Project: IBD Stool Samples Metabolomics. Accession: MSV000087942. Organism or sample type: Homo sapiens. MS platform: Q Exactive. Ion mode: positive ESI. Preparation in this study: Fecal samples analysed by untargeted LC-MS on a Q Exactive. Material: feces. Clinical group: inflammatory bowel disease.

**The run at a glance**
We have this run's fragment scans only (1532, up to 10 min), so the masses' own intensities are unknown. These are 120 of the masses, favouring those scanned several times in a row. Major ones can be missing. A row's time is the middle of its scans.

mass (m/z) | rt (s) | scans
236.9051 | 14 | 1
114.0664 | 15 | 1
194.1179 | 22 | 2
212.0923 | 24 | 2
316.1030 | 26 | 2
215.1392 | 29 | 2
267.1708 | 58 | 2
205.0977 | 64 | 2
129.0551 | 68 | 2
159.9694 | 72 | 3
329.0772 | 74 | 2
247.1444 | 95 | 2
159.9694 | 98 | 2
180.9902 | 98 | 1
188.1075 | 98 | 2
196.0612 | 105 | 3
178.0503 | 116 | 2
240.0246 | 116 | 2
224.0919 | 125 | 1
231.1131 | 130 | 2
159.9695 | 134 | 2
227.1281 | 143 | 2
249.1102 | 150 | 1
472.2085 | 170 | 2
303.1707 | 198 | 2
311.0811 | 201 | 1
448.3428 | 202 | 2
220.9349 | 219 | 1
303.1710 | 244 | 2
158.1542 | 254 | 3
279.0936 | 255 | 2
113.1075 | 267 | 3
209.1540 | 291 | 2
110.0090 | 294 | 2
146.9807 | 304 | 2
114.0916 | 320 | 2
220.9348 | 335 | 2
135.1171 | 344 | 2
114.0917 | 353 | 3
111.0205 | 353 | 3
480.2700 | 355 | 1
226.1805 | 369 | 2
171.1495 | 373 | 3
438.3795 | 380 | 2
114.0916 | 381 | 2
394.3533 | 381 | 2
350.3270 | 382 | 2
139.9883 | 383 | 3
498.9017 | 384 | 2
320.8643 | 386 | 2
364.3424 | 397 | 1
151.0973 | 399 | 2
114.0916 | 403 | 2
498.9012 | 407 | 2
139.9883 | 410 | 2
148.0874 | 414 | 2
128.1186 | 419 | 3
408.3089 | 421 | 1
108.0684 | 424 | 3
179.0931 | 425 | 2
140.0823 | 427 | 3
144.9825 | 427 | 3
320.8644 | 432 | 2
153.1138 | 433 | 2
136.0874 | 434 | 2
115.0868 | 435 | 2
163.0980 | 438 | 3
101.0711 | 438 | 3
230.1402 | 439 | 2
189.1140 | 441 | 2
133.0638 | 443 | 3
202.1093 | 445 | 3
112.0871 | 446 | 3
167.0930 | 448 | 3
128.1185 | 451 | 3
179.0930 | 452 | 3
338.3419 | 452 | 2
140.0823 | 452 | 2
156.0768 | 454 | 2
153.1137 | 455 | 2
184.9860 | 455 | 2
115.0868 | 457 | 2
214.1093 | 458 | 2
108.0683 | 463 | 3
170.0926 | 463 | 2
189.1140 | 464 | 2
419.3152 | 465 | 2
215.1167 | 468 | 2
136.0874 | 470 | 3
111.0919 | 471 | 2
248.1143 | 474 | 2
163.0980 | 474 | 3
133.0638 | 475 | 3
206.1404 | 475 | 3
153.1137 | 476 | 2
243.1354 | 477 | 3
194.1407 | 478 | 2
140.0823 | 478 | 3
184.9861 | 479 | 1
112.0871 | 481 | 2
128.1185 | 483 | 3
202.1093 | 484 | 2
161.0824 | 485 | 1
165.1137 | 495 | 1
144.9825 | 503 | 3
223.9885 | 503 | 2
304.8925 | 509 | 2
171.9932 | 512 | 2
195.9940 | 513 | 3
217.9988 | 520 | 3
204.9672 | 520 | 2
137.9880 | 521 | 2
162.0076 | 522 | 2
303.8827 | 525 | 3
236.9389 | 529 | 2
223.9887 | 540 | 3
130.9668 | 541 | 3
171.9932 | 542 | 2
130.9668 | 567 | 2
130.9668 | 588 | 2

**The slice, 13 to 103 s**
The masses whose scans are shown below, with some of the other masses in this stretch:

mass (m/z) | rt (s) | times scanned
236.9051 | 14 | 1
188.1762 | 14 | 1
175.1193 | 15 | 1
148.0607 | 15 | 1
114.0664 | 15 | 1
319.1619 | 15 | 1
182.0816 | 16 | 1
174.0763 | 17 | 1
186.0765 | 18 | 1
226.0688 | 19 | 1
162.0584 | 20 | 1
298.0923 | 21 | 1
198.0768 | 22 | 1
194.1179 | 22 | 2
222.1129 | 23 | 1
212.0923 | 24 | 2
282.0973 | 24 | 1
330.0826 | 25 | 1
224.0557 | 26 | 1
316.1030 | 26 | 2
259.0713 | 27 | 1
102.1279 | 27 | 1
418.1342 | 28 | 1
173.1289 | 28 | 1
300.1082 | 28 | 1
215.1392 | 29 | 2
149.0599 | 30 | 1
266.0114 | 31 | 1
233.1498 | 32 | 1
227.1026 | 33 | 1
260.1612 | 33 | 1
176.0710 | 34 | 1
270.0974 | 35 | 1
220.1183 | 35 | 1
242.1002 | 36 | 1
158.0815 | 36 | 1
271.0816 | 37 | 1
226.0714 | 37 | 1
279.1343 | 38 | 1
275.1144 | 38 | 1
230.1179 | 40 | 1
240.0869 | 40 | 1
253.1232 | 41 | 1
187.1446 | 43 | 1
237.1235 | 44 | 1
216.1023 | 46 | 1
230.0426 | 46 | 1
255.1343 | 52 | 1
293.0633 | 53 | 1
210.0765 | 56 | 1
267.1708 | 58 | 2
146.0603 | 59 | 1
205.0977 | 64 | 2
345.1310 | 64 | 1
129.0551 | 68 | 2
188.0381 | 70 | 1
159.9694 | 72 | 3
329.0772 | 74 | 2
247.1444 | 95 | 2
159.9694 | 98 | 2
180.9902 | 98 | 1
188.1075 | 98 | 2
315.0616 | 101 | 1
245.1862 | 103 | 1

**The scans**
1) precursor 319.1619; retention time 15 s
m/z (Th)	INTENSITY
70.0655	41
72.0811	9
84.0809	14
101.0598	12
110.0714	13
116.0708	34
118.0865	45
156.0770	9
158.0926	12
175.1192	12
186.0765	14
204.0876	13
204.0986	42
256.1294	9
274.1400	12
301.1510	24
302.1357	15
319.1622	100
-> Ion C12H23N4O6+, likely [M+H]+ of C12H22N4O6; structure open. Confidence 0.93. Class: Carboxylic acids and derivatives.
Peak assignments:
  319.1622 = precursor
  302.1357 = C12H20N3O6+ (NH3 lost)
  301.1510 = C12H21N4O5+ (H2O lost)
  274.1400 = C11H20N3O5+ (CH3NO lost)
  256.1294 = C11H18N3O4+ (CH5NO2 lost)
  204.0986 = C7H14N3O4+ (C5H9NO2 lost)
  204.0876 = C8H14NO5+ (C4H9N3O lost)
  186.0765 = C8H12NO4+ (C4H11N3O2 lost)
  175.1192 = C6H15N4O2+ (C6H8O4 lost)
  158.0926 = C6H12N3O2+ (C6H11NO4 lost)
  156.0770 = C6H10N3O2+ (C6H13NO4 lost)
  118.0865 = C5H12NO2+
  116.0708 = C5H10NO2+
  110.0714 = C5H8N3+
  101.0598 = C5H9O2+
  84.0809 = C5H10N+
  72.0811 = C4H10N+
  70.0655 = C4H8N+

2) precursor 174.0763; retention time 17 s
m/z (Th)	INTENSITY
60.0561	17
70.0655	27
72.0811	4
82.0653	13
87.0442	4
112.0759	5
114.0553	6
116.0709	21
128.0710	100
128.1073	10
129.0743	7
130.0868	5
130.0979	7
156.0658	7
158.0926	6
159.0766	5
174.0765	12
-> Ion C7H12NO4+, likely [M+H]+ of C7H11NO4; structure open. Confidence 0.94. Class: Carboxylic acids and derivatives.
Ranked candidates for C7H11NO4 [M+H]+:
  2,6-Piperidinedicarboxylic acid, O=C(O)C1CCCC(C(=O)O)N1, p=14%
  not listed, p=86%
Peak assignments:
  174.0765 = precursor
  156.0658 = C7H10NO3+ (H2O lost)
  130.0868 = C6H12NO2+ (CO2 lost)
  128.0710 = C6H10NO2+ (CH2O2 lost)
  116.0709 = C5H10NO2+ (C2H2O2 lost)
  114.0553 = C5H8NO2+ (C2H4O2 lost)
  112.0759 = C6H10NO+ (CH2O3 lost)
  87.0442 = C4H7O2+ (C3H5NO2 lost)
  82.0653 = C5H8N+ (C2H4O4 lost)
  72.0811 = C4H10N+ (C3H2O4 lost)
  70.0655 = C4H8N+ (C3H4O4 lost)

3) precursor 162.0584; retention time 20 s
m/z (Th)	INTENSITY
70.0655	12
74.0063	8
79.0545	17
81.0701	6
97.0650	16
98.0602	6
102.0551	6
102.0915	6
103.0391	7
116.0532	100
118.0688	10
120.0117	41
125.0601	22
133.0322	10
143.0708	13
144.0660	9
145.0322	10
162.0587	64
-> Ion formula C6H12NO2S+; adduct and structure open. Confidence 1.00.
Peak assignments:
  162.0587 = precursor
  145.0322 = C6H9O2S+ (NH3 lost)
  133.0322 = C5H9O2S+ (CH3N lost)
  120.0117 = C3H6NO2S+ (C3H6 lost)
  118.0688 = C5H12NS+ (CO2 lost)
  116.0532 = C5H10NS+ (CH2O2 lost)
  102.0915 = C5H12NO+ (COS lost)
  102.0551 = C4H8NO2+ (C2H4S lost)
  98.0602 = C5H8NO+ (CH4OS lost)
  97.0650 = C6H9O+ (H3NOS lost)
  81.0701 = C6H9+ (H3NO2S lost)
  79.0545 = C6H7+
  74.0063 = C2H4NS+ (C4H8O2 lost)
  70.0655 = C4H8N+ (C2H4O2S lost)

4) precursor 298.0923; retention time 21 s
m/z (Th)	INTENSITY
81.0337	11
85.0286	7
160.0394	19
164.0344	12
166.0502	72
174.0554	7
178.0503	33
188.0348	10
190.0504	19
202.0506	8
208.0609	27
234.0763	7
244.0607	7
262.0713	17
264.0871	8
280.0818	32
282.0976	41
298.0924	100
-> Ion formula C13H16NO7+; adduct and structure open. Confidence 1.00.
Peak assignments:
  298.0924 = precursor
  280.0818 = C13H14NO6+ (H2O lost)
  262.0713 = C13H12NO5+ (2 H2O lost)
  244.0607 = C13H10NO4+ (3 H2O lost)
  234.0763 = C12H12NO4+ (CH2O2 + H2O lost)
  208.0609 = C10H10NO4+ (C3H6O3 lost)
  202.0506 = C11H8NO3+
  190.0504 = C10H8NO3+ (C3H8O4 lost)
  188.0348 = C10H6NO3+
  178.0503 = C9H8NO3+ (C4H8O4 lost)
  174.0554 = C10H8NO2+ (C3H8O5 lost)
  166.0502 = C8H8NO3+ (C5H8O4 lost)
  164.0344 = C8H6NO3+ (C5H10O4 lost)
  160.0394 = C9H6NO2+ (C4H10O5 lost)
  85.0286 = C4H5O2+
  81.0337 = C5H5O+

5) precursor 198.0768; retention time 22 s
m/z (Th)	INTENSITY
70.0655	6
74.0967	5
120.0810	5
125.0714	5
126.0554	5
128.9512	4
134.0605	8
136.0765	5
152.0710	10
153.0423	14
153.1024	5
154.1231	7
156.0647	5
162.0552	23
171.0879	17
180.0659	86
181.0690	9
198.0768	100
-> Ion C9H12NO4+, likely [M+H]+ of C9H11NO4; structure open. Confidence 0.97.
Peak assignments:
  198.0768 = precursor
  180.0659 = C9H10NO3+ (H2O lost)
  162.0552 = C9H8NO2+ (2 H2O lost)
  153.0423 = C7H7NO3+•
  152.0710 = C8H10NO2+ (CH2O2 lost)
  136.0765 = C8H10NO+ (CH2O3 lost)
  134.0605 = C8H8NO+ (CH2O2 + H2O lost)
  126.0554 = C6H8NO2+ (C3H4O2 lost)
  120.0810 = C8H10N+ (CH2O4 lost)
  70.0655 = C4H8N+ (C5H4O4 lost)

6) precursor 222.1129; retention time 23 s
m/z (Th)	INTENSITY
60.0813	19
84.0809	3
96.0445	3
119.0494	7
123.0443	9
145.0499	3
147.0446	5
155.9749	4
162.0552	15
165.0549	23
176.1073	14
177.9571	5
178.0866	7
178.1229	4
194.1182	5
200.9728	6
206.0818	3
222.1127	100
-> Ion C12H16NO3+, likely [M+H]+ of C12H15NO3; structure open. Confidence 0.82.
Ranked candidates:
  2-(cyclopropylamino)-3-(4-hydroxyphenyl)propanoic acid, O=C(O)C(Cc1ccc(O)cc1)NC1CC1 as [M+H]+, p=24%
  3-(4-hydroxyphenyl)-2-(prop-2-enylamino)propanoic acid, C=CCNC(Cc1ccc(O)cc1)C(=O)O as [M+H]+, p=21%
  3-(4-hydroxyphenyl)-2-(2-hydroxypropylamino)propanoic acid, CC(O)CNC(Cc1ccc(O)cc1)C(=O)O as [M+H-H2O]+, p=5%
  3-(4-hydroxyphenyl)-2-(prop-1-en-2-ylamino)propanoic acid, C=C(C)NC(Cc1ccc(O)cc1)C(=O)O as [M+H]+, p=3%
  not listed, p=47%
Peak assignments:
  222.1127 = precursor
  206.0818 = C11H12NO3+ (CH4 lost)
  194.1182 = C11H16NO2+ (CO lost)
  178.1229 = C11H16NO+ (CO2 lost)
  178.0866 = C10H12NO2+ (C2H4O lost)
  176.1073 = C11H14NO+ (CH2O2 lost)
  165.0549 = C9H9O3+ (C3H7N lost)
  162.0552 = C9H8NO2+ (C3H8O lost)
  147.0446 = C9H7O2+ (C3H9NO lost)
  123.0443 = C7H7O2+ (C5H9NO lost)
  119.0494 = C8H7O+ (C4H9NO2 lost)
  96.0445 = C5H6NO+ (C7H10O2 lost)
  84.0809 = C5H10N+ (C7H6O3 lost)
  60.0813 = C3H10N+ (C9H6O3 lost)

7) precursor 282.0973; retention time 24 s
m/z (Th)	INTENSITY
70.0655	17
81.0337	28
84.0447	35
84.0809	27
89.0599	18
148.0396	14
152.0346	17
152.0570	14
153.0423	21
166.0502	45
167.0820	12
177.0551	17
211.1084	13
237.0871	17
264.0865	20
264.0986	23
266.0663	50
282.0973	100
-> Best ion formula, uncertain: C13H16NO6+. Confidence 0.79.
Peak assignments:
  282.0973 = precursor
  266.0663 = C12H12NO6+ (CH4 lost)
  264.0865 = C13H14NO5+ (H2O lost)
  177.0551 = C10H9O3+ (C3H7NO3 lost)
  166.0502 = C8H8NO3+ (C5H8O3 lost)
  153.0423 = C7H7NO3+•
  152.0346 = C7H6NO3+ (C6H10O3 lost)
  148.0396 = C8H6NO2+ (C5H10O4 lost)
  89.0599 = C4H9O2+ (C9H7NO4 lost)
  84.0809 = C5H10N+ (C8H6O6 lost)
  84.0447 = C4H6NO+ (C9H10O5 lost)
  81.0337 = C5H5O+
  70.0655 = C4H8N+

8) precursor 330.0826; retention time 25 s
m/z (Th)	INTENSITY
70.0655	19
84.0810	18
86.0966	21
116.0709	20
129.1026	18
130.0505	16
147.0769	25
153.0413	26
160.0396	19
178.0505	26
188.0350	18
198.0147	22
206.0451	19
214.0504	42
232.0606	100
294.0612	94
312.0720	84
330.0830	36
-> Ion formula C13H16NO9+; adduct and structure open. Confidence 1.00.
Peak assignments:
  330.0830 = precursor
  312.0720 = C13H14NO8+ (H2O lost)
  294.0612 = C13H12NO7+ (2 H2O lost)
  232.0606 = C12H10NO4+
  214.0504 = C12H8NO3+
  206.0451 = C10H8NO4+ (C3H8O5 lost)
  188.0350 = C10H6NO3+
  178.0505 = C9H8NO3+ (C4H8O6 lost)
  160.0396 = C9H6NO2+ (C4H10O7 lost)
  130.0505 = C5H8NO3+
  116.0709 = C5H10NO2+
  86.0966 = C5H12N+
  84.0810 = C5H10N+
  70.0655 = C4H8N+

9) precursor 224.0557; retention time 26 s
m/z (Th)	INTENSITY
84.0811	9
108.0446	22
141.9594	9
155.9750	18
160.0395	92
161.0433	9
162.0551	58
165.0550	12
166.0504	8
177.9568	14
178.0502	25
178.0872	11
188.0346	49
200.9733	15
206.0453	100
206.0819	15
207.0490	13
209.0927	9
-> Ion C10H10NO5+, likely [M+H]+ of C10H9NO5; structure open. Confidence 0.97.
Peak assignments:
  206.0453 = C10H8NO4+ (H2O lost)
  188.0346 = C10H6NO3+ (2 H2O lost)
  178.0502 = C9H8NO3+ (CH2O2 lost)
  166.0504 = C8H8NO3+ (C2H2O2 lost)
  165.0550 = C9H9O3+ (CHNO2 lost)
  162.0551 = C9H8NO2+ (CH2O3 lost)
  160.0395 = C9H6NO2+ (CH2O2 + H2O lost)
  108.0446 = C6H6NO+ (C4H4O4 lost)

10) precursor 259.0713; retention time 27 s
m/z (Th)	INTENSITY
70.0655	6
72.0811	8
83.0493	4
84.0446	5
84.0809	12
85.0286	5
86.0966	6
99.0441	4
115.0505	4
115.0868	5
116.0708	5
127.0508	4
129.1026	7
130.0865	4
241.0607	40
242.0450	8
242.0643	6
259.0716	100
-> Ion C13H11N2O4+, likely [M+H]+ of C13H10N2O4; structure open. Confidence 0.82.
Peak assignments:
  259.0716 = precursor
  242.0450 = C13H8NO4+ (NH3 lost)
  241.0607 = C13H9N2O3+ (H2O lost)
  127.0508 = C5H7N2O2+ (C8H4O2 lost)
  99.0441 = C5H7O2+ (C8H4N2O2 lost)
  85.0286 = C4H5O2+ (C9H6N2O2 lost)
  84.0446 = C4H6NO+ (C9H5NO3 lost)
  83.0493 = C5H7O+ (C8H4N2O3 lost)

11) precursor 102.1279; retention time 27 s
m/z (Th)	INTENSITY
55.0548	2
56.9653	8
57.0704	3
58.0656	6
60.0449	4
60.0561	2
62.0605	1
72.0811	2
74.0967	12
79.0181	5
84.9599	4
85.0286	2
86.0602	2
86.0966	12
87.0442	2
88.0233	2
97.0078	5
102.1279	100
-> Ion C6H16N+, likely [M+H]+ of C6H15N; structure open. Confidence 0.95. Class: Organonitrogen compounds.
Ranked candidates for C6H15N [M+H]+:
  Triethylamine, CCN(CC)CC, p=41%
  N,N-dimethylbutylamine, CCCCN(C)C, p=6%
  hexylamine, CCCCCCN, p=4%
  not listed, p=49%
Peak assignments:
  102.1279 = precursor
  86.0966 = C5H12N+ (CH4 lost)
  74.0967 = C4H12N+ (C2H4 lost)
  72.0811 = C4H10N+ (C2H6 lost)
  58.0656 = C3H8N+ (C3H8 lost)
  57.0704 = C4H9+ (C2H7N lost)
  55.0548 = C4H7+

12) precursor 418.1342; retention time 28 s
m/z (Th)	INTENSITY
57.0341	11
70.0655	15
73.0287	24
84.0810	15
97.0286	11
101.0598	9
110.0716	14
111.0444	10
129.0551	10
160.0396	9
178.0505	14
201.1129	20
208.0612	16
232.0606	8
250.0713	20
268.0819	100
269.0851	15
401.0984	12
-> Best ion formula, uncertain: C17H24NO11+. A better scan would help confirm this. Confidence 0.76.
Peak assignments:
  268.0819 = C12H14NO6+ (C5H10O5 lost)
  250.0713 = C12H12NO5+ (C5H12O6 lost)
  208.0612 = C10H10NO4+
  201.1129 = C10H17O4+
  178.0505 = C9H8NO3+
  160.0396 = C9H6NO2+
  129.0551 = C6H9O3+
  111.0444 = C6H7O2+
  101.0598 = C5H9O2+
  97.0286 = C5H5O2+
  84.0810 = C5H10N+
  73.0287 = C3H5O2+
  70.0655 = C4H8N+
  57.0341 = C3H5O+

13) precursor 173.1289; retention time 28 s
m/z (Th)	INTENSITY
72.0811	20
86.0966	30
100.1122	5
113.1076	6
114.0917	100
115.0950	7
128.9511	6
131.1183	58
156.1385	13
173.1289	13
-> Ion formula C8H17N2O2+; adduct and structure open. Confidence 1.00. Class: Carboxylic acids and derivatives. Possibly formed in the source.
Peak assignments:
  173.1289 = precursor
  131.1183 = C6H15N2O+ (C2H2O lost)
  114.0917 = C6H12NO+ (C2H5NO lost)
  113.1076 = C6H13N2+ (C2H4O2 lost)
  100.1122 = C6H14N+ (C2H3NO2 lost)
  86.0966 = C5H12N+ (C3H5NO2 lost)
  72.0811 = C4H10N+ (C4H7NO2 lost)

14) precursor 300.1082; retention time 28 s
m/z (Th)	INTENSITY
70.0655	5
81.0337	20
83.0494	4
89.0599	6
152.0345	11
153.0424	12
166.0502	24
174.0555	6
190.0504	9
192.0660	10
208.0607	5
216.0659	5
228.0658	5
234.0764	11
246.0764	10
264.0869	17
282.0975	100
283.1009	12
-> Level 3: related to the [M+H]+ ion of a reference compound, O=C(O)c1ccc(O)c(NCC(O)C(O)C(O)CO)c1, with +C (+12.0000 Da). So [M+H]+ of C13H17NO7. The scaffold is a hypothesis.
Peak assignments:
  282.0975 = C13H16NO6+ (H2O lost)
  264.0869 = C13H14NO5+ (2 H2O lost)
  246.0764 = C13H12NO4+ (3 H2O lost)
  234.0764 = C12H12NO4+
  228.0658 = C13H10NO3+
  216.0659 = C12H10NO3+
  208.0607 = C10H10NO4+ (C3H8O3 lost)
  192.0660 = C10H10NO3+ (C3H8O4 lost)
  190.0504 = C10H8NO3+
  174.0555 = C10H8NO2+
  166.0502 = C8H8NO3+ (C5H10O4 lost)
  153.0424 = C7H7NO3+•
  81.0337 = C5H5O+

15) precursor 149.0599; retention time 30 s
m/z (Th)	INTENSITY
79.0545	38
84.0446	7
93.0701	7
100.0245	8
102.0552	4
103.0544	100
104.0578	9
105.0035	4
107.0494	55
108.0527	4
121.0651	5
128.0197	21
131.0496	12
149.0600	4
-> Ion formula C9H9O2+; adduct and structure open. Confidence 1.00.
Peak assignments:
  149.0600 = precursor
  131.0496 = C9H7O+ (H2O lost)
  121.0651 = C8H9O+ (CO lost)
  107.0494 = C7H7O+ (C2H2O lost)
  103.0544 = C8H7+ (CH2O2 lost)
  93.0701 = C7H9+ (C2O2 lost)
  79.0545 = C6H7+ (C3H2O2 lost)

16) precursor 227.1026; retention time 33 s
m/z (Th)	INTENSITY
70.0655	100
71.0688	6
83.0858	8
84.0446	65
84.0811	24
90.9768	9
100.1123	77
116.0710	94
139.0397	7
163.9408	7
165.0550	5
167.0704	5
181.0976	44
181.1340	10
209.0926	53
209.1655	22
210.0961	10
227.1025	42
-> [M+H]+ of C10H14N2O4. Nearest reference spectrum PyroGlu-Pro, O=C1CCC(C(=O)N2CCCC2C(=O)O)N1; the fit is partial, so an isomer is as likely. (Organic acids and derivatives / Carboxylic acids and derivatives).
Peak assignments:
  227.1025 = precursor
  209.0926 = C10H13N2O3+ (H2O lost)
  181.0976 = C9H13N2O2+ (CH2O2 lost)
  167.0704 = C9H11O3+ (CH4N2O lost)
  139.0397 = C7H7O3+ (C3H8N2O lost)
  116.0710 = C5H10NO2+ (C5H5NO2 lost)
  84.0811 = C5H10N+ (C5H5NO4 lost)
  84.0446 = C4H6NO+ (C6H9NO3 lost)
  70.0655 = C4H8N+ (C6H7NO4 lost)

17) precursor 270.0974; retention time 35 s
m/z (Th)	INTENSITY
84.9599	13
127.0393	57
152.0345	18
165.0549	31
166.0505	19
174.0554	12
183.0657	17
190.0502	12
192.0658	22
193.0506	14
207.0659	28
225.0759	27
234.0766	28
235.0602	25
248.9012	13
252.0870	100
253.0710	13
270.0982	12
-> Ion formula C12H16NO6+; adduct and structure open. Confidence 1.00.
Peak assignments:
  270.0982 = precursor
  253.0710 = C12H13O6+ (NH3 lost)
  252.0870 = C12H14NO5+ (H2O lost)
  235.0602 = C12H11O5+ (H2O + NH3 lost)
  234.0766 = C12H12NO4+ (2 H2O lost)
  225.0759 = C11H13O5+ (CH3NO lost)
  207.0659 = C11H11O4+ (CH5NO2 lost)
  193.0506 = C10H9O4+ (C2H7NO2 lost)
  192.0658 = C10H10NO3+ (C2H6O3 lost)
  190.0502 = C10H8NO3+
  183.0657 = C9H11O4+ (C3H5NO2 lost)
  174.0554 = C10H8NO2+
  166.0505 = C8H8NO3+ (C4H8O3 lost)
  165.0549 = C9H9O3+ (C3H7NO3 lost)
  152.0345 = C7H6NO3+ (C5H10O3 lost)
  127.0393 = C6H7O3+ (C6H9NO3 lost)

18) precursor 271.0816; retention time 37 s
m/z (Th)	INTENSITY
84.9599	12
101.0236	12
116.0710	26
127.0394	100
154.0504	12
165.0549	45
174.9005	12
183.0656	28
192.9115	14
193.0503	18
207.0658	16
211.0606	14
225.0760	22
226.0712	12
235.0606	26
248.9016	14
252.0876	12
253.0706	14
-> Ion formula C12H15O7+; adduct and structure open. Confidence 0.99.
Peak assignments:
  253.0706 = C12H13O6+ (H2O lost)
  235.0606 = C12H11O5+ (2 H2O lost)
  225.0760 = C11H13O5+ (CH2O2 lost)
  211.0606 = C10H11O5+ (C2H4O2 lost)
  207.0658 = C11H11O4+ (CH2O2 + H2O lost)
  193.0503 = C10H9O4+ (C2H6O3 lost)
  183.0656 = C9H11O4+ (C3H4O3 lost)
  165.0549 = C9H9O3+ (C3H6O4 lost)
  127.0394 = C6H7O3+ (C6H8O4 lost)
  101.0236 = C4H5O3+ (C8H10O4 lost)

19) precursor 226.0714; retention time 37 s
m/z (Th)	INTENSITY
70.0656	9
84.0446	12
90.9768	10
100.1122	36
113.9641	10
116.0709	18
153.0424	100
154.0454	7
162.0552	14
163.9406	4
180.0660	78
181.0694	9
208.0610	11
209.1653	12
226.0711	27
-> Ion C10H12NO5+, likely [M+H]+ of C10H11NO5; structure open. Confidence 0.96. Class: Carboxylic acids and derivatives.
Peak assignments:
  226.0711 = precursor
  208.0610 = C10H10NO4+ (H2O lost)
  180.0660 = C9H10NO3+ (CH2O2 lost)
  162.0552 = C9H8NO2+ (CH2O2 + H2O lost)
  153.0424 = C7H7NO3+•
  84.0446 = C4H6NO+ (C6H6O4 lost)
  70.0656 = C4H8N+ (C6H4O5 lost)

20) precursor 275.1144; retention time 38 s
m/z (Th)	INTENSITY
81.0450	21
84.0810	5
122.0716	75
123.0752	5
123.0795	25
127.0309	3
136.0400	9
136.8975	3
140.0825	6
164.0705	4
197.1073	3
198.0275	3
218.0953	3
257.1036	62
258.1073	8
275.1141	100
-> Ion C13H15N4O3+, likely [M+H]+ of C13H14N4O3; structure open. Confidence 0.79. Class: Benzene and substituted derivatives.
Ranked candidates for C13H14N4O3 [M+H]+:
  Cc1ncc(CNc2cc(C(=O)O)ccc2O)c(N)n1 (in silico), p=10%
  not listed, p=90%
Peak assignments:
  275.1141 = precursor
  257.1036 = C13H13N4O2+ (H2O lost)
  164.0705 = C9H10NO2+ (C4H5N3O lost)
  140.0825 = C6H10N3O+ (C7H5NO2 lost)
  136.0400 = C7H6NO2+ (C6H9N3O lost)
  123.0795 = C6H9N3+•
  122.0716 = C6H8N3+ (C7H7NO3 lost)
  84.0810 = C5H10N+ (C8H5N3O3 lost)
  81.0450 = C4H5N2+ (C9H10N2O3 lost)

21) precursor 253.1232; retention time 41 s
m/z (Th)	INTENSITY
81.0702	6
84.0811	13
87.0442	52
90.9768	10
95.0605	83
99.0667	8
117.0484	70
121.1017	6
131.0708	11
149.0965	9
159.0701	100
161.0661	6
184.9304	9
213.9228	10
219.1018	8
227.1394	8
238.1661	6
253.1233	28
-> [M+H]+ of C10H16N6S; best candidate, uncertain: CN=C(NC#N)NCCSCC1N=CN=C1C. Confidence 0.52. Class: Azoles.
Ranked candidates for C10H16N6S [M+H]+:
  CN=C(NC#N)NCCSCC1N=CN=C1C, p=52%
  CN=C(NC#N)NCCSCCc1cnc[nH]1, p=5%
  not listed, p=43%
Peak assignments:
  253.1233 = precursor
  159.0701 = C5H11N4S+ (C5H6N2 lost)
  117.0484 = C4H9N2S+ (C6H8N4 lost)
  95.0605 = C5H7N2+ (C5H10N4S lost)
  84.0811 = C5H10N+ (C5H7N5S lost)
  81.0702 = C6H9+ (C4H8N6S lost)

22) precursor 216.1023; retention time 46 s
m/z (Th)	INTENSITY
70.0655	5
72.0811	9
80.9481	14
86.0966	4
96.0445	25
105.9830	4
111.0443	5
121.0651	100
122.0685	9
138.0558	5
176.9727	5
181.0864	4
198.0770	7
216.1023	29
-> Ion formula C13H14NO2+; adduct and structure open. Confidence 1.00.
Peak assignments:
  216.1023 = precursor
  138.0558 = C7H8NO2+ (C6H6 lost)
  121.0651 = C8H9O+ (C5H5NO lost)
  111.0443 = C6H7O2+ (C7H7N lost)
  96.0445 = C5H6NO+ (C8H8O lost)
  70.0655 = C4H8N+ (C9H6O2 lost)

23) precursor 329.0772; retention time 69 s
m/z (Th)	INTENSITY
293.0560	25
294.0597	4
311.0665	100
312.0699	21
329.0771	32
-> Ion C16H13N2O6+, likely [M+H]+ of C16H12N2O6; structure open. Confidence 0.94.
Ranked candidates for C16H12N2O6 [M+H]+:
  Actinocin, Cc1c2oc3c(C)ccc(C(=O)O)c3nc-2c(C(=O)O)c(N)c1=O, p=16%
  O=C(O)c1cccc(N=CC=Nc2cccc(C(=O)O)c2O)c1O, p=10%
  O=C(O)c1cc(N=CC=Nc2ccc(O)c(C(=O)O)c2)ccc1O, p=5%
  O=C(O)c1ccc(N=CC=Nc2ccc(C(=O)O)c(O)c2)cc1O, p=4%
  not listed, p=65%
Peak assignments:
  329.0771 = precursor
  311.0665 = C16H11N2O5+ (H2O lost)
  293.0560 = C16H9N2O4+ (2 H2O lost)

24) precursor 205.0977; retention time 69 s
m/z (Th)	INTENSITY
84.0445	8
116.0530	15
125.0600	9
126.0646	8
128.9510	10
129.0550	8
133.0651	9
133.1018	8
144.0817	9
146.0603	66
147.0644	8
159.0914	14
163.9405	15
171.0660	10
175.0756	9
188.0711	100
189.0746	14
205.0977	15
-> Ion C11H13N2O2+, likely [M+H]+ of C11H12N2O2; structure open. Confidence 0.90.
Ranked candidates for C11H12N2O2 [M+H]+:
  Tryptophan, NC(Cc1c[nH]c2ccccc12)C(=O)O, p=22%
  2-(1H-indol-3-ylmethylamino)acetic acid, O=C(O)CNCc1c[nH]c2ccccc12, p=5%
  not listed, p=73%
Peak assignments:
  205.0977 = precursor
  188.0711 = C11H10NO2+ (NH3 lost)
  159.0914 = C10H11N2+ (CH2O2 lost)
  146.0603 = C9H8NO+ (C2H5NO lost)
  144.0817 = C10H10N+ (CH3NO2 lost)
  133.1018 = C10H13+ (CN2O2 lost)
  133.0651 = C9H9O+ (C2H4N2O lost)
  125.0600 = C7H9O2+ (C4H4N2 lost)
  84.0445 = C4H6NO+ (C7H7NO lost)

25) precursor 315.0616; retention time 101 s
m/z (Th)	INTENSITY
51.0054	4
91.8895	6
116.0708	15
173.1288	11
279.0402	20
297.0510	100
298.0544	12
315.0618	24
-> Ion C15H11N2O6+, likely [M+H]+ of C15H10N2O6; structure open. Confidence 0.95.
Peak assignments:
  315.0618 = precursor
  297.0510 = C15H9N2O5+ (H2O lost)

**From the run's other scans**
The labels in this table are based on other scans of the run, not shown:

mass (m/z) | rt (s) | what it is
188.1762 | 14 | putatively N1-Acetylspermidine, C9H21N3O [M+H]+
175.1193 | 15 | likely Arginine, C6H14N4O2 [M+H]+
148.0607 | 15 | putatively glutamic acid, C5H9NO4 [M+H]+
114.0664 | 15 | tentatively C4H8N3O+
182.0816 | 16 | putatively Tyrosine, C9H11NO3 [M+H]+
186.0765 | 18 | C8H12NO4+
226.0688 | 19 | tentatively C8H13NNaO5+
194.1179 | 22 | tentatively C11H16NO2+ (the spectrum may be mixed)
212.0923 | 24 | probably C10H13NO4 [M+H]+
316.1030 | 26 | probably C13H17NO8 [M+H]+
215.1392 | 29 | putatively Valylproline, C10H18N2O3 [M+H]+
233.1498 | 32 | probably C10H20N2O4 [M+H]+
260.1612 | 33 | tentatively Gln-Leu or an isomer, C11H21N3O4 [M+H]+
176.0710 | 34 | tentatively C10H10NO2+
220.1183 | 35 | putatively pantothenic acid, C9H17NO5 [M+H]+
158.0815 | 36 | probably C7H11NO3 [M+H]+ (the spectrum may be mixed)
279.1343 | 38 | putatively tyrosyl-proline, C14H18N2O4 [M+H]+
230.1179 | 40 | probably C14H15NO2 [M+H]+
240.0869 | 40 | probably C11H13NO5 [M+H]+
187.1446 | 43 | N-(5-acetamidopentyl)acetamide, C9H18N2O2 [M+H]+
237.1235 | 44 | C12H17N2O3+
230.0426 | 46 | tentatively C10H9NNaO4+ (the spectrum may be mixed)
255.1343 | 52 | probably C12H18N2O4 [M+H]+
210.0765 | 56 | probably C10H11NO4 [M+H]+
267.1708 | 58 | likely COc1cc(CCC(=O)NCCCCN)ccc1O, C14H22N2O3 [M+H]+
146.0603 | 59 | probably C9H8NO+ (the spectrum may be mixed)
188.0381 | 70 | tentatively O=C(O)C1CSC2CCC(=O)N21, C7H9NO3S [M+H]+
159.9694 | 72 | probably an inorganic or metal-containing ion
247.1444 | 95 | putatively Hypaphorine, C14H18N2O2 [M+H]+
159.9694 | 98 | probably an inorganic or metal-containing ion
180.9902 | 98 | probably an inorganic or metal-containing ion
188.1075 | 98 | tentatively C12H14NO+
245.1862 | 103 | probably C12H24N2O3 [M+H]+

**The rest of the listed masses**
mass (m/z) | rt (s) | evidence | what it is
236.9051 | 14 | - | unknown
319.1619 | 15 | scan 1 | probably C12H22N4O6 [M+H]+
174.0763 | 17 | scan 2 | probably C7H11NO4 [M+H]+
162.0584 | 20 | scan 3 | C6H12NO2S+
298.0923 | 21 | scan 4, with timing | probably [M+H-H2O]+ of the molecule that gives 316.1030 (C13H17NO8)
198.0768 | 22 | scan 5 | probably C9H11NO4 [M+H]+
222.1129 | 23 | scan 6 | probably C12H15NO3 [M+H]+
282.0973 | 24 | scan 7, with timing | probably [M+H-H2O]+ of the molecule that gives 300.1082 (C13H17NO7)
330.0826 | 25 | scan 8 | C13H16NO9+
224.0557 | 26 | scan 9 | probably C10H9NO5 [M+H]+
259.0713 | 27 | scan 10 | probably C13H10N2O4 [M+H]+
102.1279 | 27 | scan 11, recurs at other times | probably C6H15N [M+H]+ (perhaps background, or a peak's tail)
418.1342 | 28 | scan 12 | tentatively C17H24NO11+
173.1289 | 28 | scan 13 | C8H17N2O2+
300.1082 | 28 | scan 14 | probably C13H17NO7 [M+H]+
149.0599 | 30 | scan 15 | C9H9O2+
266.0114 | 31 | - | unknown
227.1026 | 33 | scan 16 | tentatively PyroGlu-Pro or an isomer, C10H14N2O4 [M+H]+
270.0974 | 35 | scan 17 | C12H16NO6+
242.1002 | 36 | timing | probably [M+Na]+ of the molecule that gives 220.1183 (putatively pantothenic acid)
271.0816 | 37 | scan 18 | C12H15O7+
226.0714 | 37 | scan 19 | probably C10H11NO5 [M+H]+
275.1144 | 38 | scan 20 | probably C13H14N4O3 [M+H]+
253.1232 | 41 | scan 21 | tentatively CN=C(NC#N)NCCSCC1N=CN=C1C, C10H16N6S [M+H]+
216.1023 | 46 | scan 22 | C13H14NO2+
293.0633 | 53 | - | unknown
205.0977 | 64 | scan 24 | probably C11H12N2O2 [M+H]+
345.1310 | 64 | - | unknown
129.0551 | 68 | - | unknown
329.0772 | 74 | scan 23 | probably C16H12N2O6 [M+H]+
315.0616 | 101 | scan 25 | probably C15H10N2O6 [M+H]+

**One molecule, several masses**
- At 26 s, 2 masses probably come from one molecule, C13H17NO8: 316.1030 [M+H]+ and 298.0923 [M+H-H2O]+.
- At 28 s, 2 masses probably come from one molecule, C13H17NO7: 300.1082 [M+H]+ and 282.0973 [M+H-H2O]+.
- At 35 s, 2 masses probably come from one molecule, putatively pantothenic acid (C9H17NO5): 220.1183 [M+H]+ and 242.1002 [M+Na]+.